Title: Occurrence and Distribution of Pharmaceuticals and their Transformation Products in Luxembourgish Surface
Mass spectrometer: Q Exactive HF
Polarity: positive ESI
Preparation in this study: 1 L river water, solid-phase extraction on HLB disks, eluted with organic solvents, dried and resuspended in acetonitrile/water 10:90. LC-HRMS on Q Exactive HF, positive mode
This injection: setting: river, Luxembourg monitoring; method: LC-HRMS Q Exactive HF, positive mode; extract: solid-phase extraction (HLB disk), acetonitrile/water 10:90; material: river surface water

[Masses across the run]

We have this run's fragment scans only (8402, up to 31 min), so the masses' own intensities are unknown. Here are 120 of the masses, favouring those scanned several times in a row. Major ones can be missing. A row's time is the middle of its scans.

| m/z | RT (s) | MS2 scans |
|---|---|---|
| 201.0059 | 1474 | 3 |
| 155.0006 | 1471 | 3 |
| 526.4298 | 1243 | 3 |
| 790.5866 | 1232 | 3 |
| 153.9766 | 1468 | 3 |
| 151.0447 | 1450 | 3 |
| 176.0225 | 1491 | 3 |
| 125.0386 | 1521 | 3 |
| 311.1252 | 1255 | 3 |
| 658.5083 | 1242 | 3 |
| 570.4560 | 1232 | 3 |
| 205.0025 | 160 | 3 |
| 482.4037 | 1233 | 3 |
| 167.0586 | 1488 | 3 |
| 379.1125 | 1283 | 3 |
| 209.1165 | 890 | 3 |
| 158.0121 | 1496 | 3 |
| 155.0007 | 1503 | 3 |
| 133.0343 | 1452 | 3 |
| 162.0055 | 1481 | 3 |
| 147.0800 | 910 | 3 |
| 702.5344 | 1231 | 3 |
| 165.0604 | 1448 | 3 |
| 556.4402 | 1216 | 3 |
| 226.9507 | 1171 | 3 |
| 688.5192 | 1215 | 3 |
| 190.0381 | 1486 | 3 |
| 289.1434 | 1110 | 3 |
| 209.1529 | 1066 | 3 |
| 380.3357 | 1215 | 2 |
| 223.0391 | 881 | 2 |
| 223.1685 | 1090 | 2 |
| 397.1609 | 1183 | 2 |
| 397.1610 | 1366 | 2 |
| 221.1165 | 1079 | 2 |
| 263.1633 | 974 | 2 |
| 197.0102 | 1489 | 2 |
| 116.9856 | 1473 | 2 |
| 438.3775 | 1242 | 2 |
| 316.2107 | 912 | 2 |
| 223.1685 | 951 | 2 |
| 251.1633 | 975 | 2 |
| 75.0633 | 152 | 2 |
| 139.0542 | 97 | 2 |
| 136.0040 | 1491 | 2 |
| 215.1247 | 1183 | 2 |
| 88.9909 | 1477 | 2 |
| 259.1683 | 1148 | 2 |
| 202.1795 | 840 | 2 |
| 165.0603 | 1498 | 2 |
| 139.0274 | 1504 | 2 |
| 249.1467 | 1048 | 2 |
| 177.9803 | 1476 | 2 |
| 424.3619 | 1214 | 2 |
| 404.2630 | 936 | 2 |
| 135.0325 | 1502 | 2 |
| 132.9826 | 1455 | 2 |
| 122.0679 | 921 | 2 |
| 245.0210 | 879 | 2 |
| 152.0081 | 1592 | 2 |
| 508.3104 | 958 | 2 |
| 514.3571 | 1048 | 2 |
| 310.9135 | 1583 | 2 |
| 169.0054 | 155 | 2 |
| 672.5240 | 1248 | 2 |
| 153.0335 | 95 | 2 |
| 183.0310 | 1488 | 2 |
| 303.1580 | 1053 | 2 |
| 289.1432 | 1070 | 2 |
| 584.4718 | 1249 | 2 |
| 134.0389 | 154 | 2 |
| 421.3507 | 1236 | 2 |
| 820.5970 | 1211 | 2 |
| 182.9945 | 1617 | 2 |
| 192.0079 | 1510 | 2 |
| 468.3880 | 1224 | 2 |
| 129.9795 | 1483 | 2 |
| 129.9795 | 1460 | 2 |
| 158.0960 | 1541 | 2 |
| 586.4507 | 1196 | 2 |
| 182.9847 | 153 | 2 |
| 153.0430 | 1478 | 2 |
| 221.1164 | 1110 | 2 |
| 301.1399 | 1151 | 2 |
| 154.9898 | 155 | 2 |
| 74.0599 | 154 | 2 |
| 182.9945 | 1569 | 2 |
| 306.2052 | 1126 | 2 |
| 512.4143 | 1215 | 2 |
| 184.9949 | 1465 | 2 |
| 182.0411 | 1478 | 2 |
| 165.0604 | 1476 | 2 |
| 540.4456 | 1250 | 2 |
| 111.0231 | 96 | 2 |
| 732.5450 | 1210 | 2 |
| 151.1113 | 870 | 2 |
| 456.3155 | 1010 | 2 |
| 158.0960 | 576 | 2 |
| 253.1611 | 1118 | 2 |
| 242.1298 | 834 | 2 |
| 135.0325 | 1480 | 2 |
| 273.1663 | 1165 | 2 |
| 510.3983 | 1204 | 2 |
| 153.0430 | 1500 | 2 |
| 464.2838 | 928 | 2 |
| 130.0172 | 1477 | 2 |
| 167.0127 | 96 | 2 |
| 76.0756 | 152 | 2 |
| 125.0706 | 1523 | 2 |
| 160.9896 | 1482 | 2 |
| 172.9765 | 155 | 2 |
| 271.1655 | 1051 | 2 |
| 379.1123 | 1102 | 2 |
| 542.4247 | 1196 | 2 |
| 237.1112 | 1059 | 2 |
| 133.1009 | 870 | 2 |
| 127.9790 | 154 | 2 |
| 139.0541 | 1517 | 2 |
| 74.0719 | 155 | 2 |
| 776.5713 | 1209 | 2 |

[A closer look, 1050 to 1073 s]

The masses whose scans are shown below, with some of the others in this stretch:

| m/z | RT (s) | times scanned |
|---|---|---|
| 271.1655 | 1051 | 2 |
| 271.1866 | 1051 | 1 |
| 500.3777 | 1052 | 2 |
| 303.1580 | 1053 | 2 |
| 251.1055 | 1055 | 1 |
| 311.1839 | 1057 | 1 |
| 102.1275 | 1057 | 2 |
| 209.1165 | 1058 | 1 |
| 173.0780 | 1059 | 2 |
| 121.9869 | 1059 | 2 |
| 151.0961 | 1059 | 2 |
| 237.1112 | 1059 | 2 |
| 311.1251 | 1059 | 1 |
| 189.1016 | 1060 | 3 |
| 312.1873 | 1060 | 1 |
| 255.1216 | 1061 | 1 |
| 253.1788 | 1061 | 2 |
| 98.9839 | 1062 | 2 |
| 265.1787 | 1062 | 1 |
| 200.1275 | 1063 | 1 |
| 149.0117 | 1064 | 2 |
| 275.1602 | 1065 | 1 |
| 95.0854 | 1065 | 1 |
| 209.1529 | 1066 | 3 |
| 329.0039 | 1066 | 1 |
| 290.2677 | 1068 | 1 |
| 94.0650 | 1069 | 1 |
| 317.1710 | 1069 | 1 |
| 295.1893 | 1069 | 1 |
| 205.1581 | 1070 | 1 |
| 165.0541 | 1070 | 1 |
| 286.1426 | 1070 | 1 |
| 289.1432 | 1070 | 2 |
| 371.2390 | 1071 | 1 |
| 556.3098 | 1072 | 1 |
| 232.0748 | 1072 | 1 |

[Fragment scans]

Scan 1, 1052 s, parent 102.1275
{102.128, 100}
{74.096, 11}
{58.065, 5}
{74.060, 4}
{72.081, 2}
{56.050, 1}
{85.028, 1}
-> Likely Triethylamine, CCN(CC)CC (C6H15N, [M+H]+). (p = 0.76). Class: Organonitrogen compounds.
Annotated peaks: m/z 102.128 C6H16N+ (precursor); m/z 74.096 C4H12N+; m/z 72.081 C4H10N+; m/z 58.065 C3H8N+
Structure candidates for C6H15N [M+H]+, most likely first: Triethylamine, CCN(CC)CC: 0.76; other: 0.24

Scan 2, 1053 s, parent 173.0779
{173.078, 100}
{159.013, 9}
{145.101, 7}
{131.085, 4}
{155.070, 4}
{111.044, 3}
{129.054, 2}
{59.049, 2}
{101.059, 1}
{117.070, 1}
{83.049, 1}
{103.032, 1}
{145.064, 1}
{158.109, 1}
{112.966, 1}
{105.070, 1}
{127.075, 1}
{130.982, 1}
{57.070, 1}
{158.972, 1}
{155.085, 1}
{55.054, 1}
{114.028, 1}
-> Tentative composition C6H14NaO4+. Another ion of the same compound would help confirm this.

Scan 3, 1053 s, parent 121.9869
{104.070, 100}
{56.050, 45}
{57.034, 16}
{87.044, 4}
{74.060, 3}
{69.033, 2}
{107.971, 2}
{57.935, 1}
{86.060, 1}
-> Reads as inorganic or metal-containing ion. This scan alone may not settle the call. (p = 0.78)

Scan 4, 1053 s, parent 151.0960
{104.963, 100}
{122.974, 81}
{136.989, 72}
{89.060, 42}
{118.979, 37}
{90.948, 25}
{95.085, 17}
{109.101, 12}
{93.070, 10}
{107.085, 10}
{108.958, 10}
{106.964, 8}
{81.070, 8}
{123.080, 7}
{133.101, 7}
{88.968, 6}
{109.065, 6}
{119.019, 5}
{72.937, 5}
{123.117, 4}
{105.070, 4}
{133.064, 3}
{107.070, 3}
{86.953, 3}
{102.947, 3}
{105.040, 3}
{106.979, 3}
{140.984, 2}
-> C6H15O4+; most likely C6H14O4 as [M+H]+. No structure assigned. Some main peaks are unassigned, so the spectrum may be mixed.

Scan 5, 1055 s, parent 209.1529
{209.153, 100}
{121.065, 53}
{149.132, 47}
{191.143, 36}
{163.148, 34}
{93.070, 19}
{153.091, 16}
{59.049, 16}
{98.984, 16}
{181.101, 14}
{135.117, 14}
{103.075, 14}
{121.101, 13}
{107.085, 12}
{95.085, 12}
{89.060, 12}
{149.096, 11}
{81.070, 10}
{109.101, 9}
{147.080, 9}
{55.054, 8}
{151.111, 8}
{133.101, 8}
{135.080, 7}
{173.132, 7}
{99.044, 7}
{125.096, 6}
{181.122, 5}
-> Ion formula C13H21O2+; adduct and structure open. (p = 1.00).
Annotated peaks: m/z 209.153 C13H21O2+ (precursor); m/z 191.143 C13H19O+; m/z 181.122 C11H17O2+; m/z 173.132 C13H17+; m/z 163.148 C12H19+; m/z 153.091 C9H13O2+; m/z 151.111 C10H15O+; m/z 149.132 C11H17+; m/z 149.096 C10H13O+; m/z 147.080 C10H11O+; m/z 135.117 C10H15+; m/z 135.080 C9H11O+; m/z 133.101 C10H13+; m/z 125.096 C8H13O+; m/z 121.101 C9H13+; m/z 121.065 C8H9O+; m/z 109.101 C8H13+; m/z 107.085 C8H11+; m/z 103.075 C5H11O2+; m/z 99.044 C5H7O2+; m/z 95.085 C7H11+; m/z 93.070 C7H9+; m/z 81.070 C6H9+; m/z 59.049 C3H7O+; m/z 55.054 C4H7+

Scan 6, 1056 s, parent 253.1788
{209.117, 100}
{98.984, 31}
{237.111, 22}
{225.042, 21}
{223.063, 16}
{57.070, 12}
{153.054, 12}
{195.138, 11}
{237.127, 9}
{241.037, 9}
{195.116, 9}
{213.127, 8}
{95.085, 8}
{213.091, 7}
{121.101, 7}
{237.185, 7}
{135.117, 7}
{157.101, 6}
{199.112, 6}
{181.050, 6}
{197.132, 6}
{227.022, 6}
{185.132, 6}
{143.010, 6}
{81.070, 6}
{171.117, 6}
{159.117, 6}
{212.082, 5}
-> Tentative composition C15H25O3+. This scan alone may not settle the call. (p = 0.80).
Annotated peaks: m/z 209.117 C12H17O3+; m/z 195.138 C12H19O2+; m/z 185.132 C14H17+; m/z 171.117 C13H15+; m/z 159.117 C12H15+; m/z 157.101 C12H13+; m/z 153.054 C8H9O3+; m/z 135.117 C10H15+; m/z 121.101 C9H13+; m/z 95.085 C7H11+; m/z 81.070 C6H9+; m/z 57.070 C4H9+

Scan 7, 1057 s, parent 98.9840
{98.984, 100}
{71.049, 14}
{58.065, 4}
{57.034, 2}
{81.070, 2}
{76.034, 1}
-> No confident match or formula.

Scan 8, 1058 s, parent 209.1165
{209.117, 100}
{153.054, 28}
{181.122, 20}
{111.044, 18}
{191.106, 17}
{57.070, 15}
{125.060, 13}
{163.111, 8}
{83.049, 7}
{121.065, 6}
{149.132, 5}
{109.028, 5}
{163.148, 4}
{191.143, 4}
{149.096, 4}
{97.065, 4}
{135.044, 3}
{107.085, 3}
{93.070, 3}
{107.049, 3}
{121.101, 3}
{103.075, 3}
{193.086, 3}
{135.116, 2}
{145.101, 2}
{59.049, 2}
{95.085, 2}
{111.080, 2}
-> Ion formula C12H17O3+; adduct and structure open. (p = 1.00).
Annotated peaks: m/z 209.117 C12H17O3+ (precursor); m/z 193.086 C11H13O3+; m/z 191.106 C12H15O2+; m/z 181.122 C11H17O2+; m/z 163.111 C11H15O+; m/z 153.054 C8H9O3+; m/z 149.096 C10H13O+; m/z 145.101 C11H13+; m/z 135.116 C10H15+; m/z 135.044 C8H7O2+; m/z 125.060 C7H9O2+; m/z 121.101 C9H13+; m/z 121.065 C8H9O+; m/z 111.080 C7H11O+; m/z 111.044 C6H7O2+; m/z 109.028 C6H5O2+; m/z 107.085 C8H11+; m/z 107.049 C7H7O+; m/z 103.075 C5H11O2+; m/z 97.065 C6H9O+; m/z 95.085 C7H11+; m/z 93.070 C7H9+; m/z 83.049 C5H7O+; m/z 59.049 C3H7O+; m/z 57.070 C4H9+

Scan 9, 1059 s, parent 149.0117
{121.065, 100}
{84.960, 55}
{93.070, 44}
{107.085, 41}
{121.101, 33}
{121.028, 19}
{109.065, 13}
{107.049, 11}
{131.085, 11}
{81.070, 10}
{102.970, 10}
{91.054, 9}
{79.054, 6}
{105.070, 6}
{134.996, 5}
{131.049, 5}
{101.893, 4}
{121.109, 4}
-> No annotation.

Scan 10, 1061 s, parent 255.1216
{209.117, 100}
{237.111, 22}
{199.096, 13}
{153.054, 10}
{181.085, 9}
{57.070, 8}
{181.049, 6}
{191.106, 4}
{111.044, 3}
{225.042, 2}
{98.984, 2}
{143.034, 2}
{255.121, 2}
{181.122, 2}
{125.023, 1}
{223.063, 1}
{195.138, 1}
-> C13H19O5+; most likely C13H18O5 as [M+H]+. No structure assigned. (p = 0.77).
Annotated peaks: m/z 255.121 C13H19O5+ (precursor); m/z 237.111 C13H17O4+; m/z 209.117 C12H17O3+; m/z 199.096 C10H15O4+; m/z 181.085 C10H13O3+; m/z 181.049 C9H9O4+; m/z 153.054 C8H9O3+; m/z 57.070 C4H9+

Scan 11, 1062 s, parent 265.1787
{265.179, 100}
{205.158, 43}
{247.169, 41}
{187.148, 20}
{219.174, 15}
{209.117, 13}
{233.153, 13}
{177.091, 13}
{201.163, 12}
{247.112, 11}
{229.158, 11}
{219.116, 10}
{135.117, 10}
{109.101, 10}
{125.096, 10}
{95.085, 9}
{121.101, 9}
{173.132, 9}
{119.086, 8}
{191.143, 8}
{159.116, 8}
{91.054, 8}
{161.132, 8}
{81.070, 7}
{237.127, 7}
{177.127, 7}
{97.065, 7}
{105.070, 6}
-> Ion formula C16H25O3+; adduct and structure open. (p = 0.99).
Annotated peaks: m/z 265.179 C16H25O3+ (precursor); m/z 247.169 C16H23O2+; m/z 233.153 C15H21O2+; m/z 229.158 C16H21O+; m/z 219.174 C15H23O+; m/z 209.117 C12H17O3+; m/z 205.158 C14H21O+; m/z 201.163 C15H21+; m/z 191.143 C13H19O+; m/z 187.148 C14H19+; m/z 177.127 C12H17O+; m/z 177.091 C11H13O2+; m/z 173.132 C13H17+; m/z 161.132 C12H17+; m/z 159.116 C12H15+; m/z 135.117 C10H15+; m/z 125.096 C8H13O+; m/z 121.101 C9H13+; m/z 119.086 C9H11+; m/z 109.101 C8H13+; m/z 105.070 C8H9+; m/z 97.065 C6H9O+; m/z 95.085 C7H11+; m/z 91.054 C7H7+; m/z 81.070 C6H9+

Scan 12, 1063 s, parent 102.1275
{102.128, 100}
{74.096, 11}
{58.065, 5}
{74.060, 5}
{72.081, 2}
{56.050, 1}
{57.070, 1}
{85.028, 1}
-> Tentatively Triethylamine, CCN(CC)CC (C6H15N, [M+H]+). (p = 0.55). Class: Organonitrogen compounds.
Annotated peaks: m/z 102.128 C6H16N+ (precursor); m/z 74.096 C4H12N+; m/z 72.081 C4H10N+; m/z 58.065 C3H8N+; m/z 57.070 C4H9+
Structure candidates for C6H15N [M+H]+, most likely first: Triethylamine, CCN(CC)CC: 0.55; other: 0.45

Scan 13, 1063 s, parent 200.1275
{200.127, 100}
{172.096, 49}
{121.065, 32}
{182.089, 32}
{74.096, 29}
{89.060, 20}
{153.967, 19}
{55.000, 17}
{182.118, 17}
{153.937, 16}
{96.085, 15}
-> Ion formula C10H18NO3+; adduct and structure open. (p = 0.93).
Annotated peaks: m/z 200.127 C10H18NO3+ (precursor); m/z 182.118 C10H16NO2+; m/z 172.096 C8H14NO3+; m/z 121.065 C8H9O+; m/z 89.060 C4H9O2+; m/z 74.096 C4H12N+

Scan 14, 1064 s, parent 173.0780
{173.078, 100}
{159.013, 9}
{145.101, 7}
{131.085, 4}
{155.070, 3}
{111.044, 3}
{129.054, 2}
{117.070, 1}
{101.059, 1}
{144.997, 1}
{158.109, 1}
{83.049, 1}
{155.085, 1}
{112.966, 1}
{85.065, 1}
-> Tentative composition C6H14NaO4+. Another ion of the same compound would help confirm this.

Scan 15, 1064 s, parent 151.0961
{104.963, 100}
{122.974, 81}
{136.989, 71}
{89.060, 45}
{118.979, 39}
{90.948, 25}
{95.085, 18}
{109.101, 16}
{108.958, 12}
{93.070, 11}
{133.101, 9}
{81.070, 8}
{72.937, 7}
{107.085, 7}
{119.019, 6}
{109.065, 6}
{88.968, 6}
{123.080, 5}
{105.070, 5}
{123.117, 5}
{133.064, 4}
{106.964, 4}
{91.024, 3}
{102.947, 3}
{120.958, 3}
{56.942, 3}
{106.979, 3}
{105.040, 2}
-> C6H15O4+; most likely C6H14O4 as [M+H]+. No structure assigned. Some main peaks are unassigned, so the spectrum may be mixed.

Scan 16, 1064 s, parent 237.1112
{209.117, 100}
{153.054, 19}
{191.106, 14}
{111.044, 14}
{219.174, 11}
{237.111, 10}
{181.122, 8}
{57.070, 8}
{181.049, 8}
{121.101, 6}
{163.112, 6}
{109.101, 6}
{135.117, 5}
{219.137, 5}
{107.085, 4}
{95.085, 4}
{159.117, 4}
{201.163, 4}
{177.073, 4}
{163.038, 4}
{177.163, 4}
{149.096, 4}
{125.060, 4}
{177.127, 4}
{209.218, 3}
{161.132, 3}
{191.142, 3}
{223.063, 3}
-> Comes out with scan 10, and together they fit one molecule, C13H18O5, as [M+H]+ there and [M+H-H2O]+ here. The ion is then C13H17O4+.
Annotated peaks: m/z 237.111 C13H17O4+ (precursor); m/z 209.117 C12H17O3+; m/z 191.106 C12H15O2+; m/z 181.122 C11H17O2+; m/z 181.049 C9H9O4+; m/z 163.112 C11H15O+; m/z 163.038 C9H7O3+; m/z 159.117 C12H15+; m/z 153.054 C8H9O3+; m/z 135.117 C10H15+; m/z 121.101 C9H13+; m/z 111.044 C6H7O2+; m/z 109.101 C8H13+; m/z 107.085 C8H11+; m/z 95.085 C7H11+; m/z 57.070 C4H9+
Structure candidates for C13H16O4 [M+H]+, most likely first: CC1(C)CC(=O)C2=C(C1)OC1OC(=O)CC21C: 0.11; CC1(C)CC(=O)C2=C(C1)OC1(CCC(=O)O1)C2: 0.06; other: 0.83

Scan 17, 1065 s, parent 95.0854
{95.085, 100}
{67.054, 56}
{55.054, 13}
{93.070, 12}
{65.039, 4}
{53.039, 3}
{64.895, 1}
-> Ion formula C7H11+; adduct and structure open. (p = 1.00).
Annotated peaks: m/z 95.085 C7H11+ (precursor); m/z 67.054 C5H7+; m/z 65.039 C5H5+; m/z 55.054 C4H7+; m/z 53.039 C4H5+

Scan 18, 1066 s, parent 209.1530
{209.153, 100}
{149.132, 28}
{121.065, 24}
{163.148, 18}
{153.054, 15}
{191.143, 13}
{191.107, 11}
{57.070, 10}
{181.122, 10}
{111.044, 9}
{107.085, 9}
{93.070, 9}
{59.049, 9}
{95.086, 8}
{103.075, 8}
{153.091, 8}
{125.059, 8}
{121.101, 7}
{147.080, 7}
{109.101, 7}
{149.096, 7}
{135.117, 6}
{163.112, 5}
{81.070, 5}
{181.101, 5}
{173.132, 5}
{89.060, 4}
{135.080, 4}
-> Ion formula C13H21O2+; adduct and structure open. (p = 1.00).
Annotated peaks: m/z 209.153 C13H21O2+ (precursor); m/z 191.143 C13H19O+; m/z 181.122 C11H17O2+; m/z 173.132 C13H17+; m/z 163.148 C12H19+; m/z 163.112 C11H15O+; m/z 153.091 C9H13O2+; m/z 149.132 C11H17+; m/z 149.096 C10H13O+; m/z 147.080 C10H11O+; m/z 135.117 C10H15+; m/z 135.080 C9H11O+; m/z 125.059 C7H9O2+; m/z 121.101 C9H13+; m/z 121.065 C8H9O+; m/z 111.044 C6H7O2+; m/z 109.101 C8H13+; m/z 107.085 C8H11+; m/z 103.075 C5H11O2+; m/z 95.086 C7H11+; m/z 93.070 C7H9+; m/z 81.070 C6H9+; m/z 59.049 C3H7O+; m/z 57.070 C4H9+

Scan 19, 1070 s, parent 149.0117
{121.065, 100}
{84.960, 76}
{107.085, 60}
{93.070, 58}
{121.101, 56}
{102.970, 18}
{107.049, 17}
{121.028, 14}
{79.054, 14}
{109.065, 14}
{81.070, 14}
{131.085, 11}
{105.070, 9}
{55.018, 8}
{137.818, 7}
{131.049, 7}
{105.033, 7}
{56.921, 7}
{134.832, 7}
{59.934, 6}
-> Neutral losses: C2H6O to 102.970. Small ions: 55.018 C3H3O+.

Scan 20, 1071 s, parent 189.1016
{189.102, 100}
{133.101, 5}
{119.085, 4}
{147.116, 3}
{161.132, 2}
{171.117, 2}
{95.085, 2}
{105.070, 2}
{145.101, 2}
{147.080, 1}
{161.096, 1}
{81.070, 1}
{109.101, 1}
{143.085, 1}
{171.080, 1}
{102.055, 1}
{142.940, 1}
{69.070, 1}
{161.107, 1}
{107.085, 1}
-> Tentative composition C11H13N2O+. (p = 0.79).
Annotated peaks: m/z 189.102 C11H13N2O+ (precursor); m/z 161.107 C10H13N2+; m/z 147.080 C10H11O+; m/z 133.101 C10H13+; m/z 119.085 C9H11+; m/z 107.085 C8H11+; m/z 105.070 C8H9+; m/z 95.085 C7H11+; m/z 81.070 C6H9+; m/z 69.070 C5H9+
Structure candidates for C11H12N2O [M+H]+, most likely first: Antipyrine, Cc1cc(=O)n(-c2ccccc2)n1C: 0.21; other: 0.79

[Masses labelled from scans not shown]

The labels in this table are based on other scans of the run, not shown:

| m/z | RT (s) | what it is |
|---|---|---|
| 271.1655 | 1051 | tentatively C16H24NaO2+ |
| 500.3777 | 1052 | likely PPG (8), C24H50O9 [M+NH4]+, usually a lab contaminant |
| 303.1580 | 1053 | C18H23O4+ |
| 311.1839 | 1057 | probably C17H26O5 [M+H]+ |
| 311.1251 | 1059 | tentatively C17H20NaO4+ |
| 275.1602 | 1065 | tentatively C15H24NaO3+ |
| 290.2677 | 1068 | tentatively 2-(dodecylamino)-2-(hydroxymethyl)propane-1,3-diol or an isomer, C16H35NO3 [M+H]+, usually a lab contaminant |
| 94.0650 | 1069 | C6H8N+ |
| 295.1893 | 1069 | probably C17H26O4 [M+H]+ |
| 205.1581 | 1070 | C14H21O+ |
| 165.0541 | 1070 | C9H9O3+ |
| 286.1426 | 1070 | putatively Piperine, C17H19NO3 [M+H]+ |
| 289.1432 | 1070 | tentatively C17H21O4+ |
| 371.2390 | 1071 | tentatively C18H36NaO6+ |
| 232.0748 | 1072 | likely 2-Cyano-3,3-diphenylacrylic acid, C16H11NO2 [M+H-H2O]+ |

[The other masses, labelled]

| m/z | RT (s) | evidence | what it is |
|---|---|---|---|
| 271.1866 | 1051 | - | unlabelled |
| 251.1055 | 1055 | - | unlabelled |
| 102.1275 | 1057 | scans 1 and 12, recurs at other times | likely Triethylamine, C6H15N [M+H]+, usually a lab contaminant (perhaps background, or a peak's tail) |
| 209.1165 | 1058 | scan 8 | C12H17O3+ |
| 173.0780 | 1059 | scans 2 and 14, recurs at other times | tentatively C6H14NaO4+ (perhaps background, or a peak's tail) |
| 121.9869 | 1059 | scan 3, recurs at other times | probably an inorganic or metal-containing ion (perhaps background, or a peak's tail) |
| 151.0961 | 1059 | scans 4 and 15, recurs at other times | probably C6H14O4 [M+H]+ (the spectrum may be mixed) (perhaps background, or a peak's tail) |
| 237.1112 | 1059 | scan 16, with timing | probably [M+H-H2O]+ of the molecule that gives 255.1216 (C13H18O5) |
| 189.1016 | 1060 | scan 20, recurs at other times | tentatively C11H13N2O+ (perhaps background, or a peak's tail) |
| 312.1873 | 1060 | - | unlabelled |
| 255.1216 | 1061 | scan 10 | probably C13H18O5 [M+H]+ |
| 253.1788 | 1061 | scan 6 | tentatively C15H25O3+ |
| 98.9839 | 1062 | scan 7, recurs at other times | unlabelled (perhaps background, or a peak's tail) |
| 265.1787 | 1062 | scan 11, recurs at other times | C16H25O3+ (perhaps background, or a peak's tail) |
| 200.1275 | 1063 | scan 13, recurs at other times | C10H18NO3+ (perhaps background, or a peak's tail) |
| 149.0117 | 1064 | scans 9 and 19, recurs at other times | unlabelled (perhaps background, or a peak's tail) |
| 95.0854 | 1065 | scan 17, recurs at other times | C7H11+ (perhaps background, or a peak's tail) |
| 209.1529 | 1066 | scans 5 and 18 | C13H21O2+ |
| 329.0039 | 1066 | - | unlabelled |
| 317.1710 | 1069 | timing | probably [M+Na]+ of the molecule that gives 295.1893 (C17H26O4) |
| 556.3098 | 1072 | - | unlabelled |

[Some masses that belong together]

- At 1061 s, 2 masses probably come from one molecule, C13H18O5: 255.1216 [M+H]+ and 237.1112 [M+H-H2O]+.
- At 1069 s, 2 masses probably come from one molecule, C17H26O4: 295.1893 [M+H]+ and 317.1710 [M+Na]+.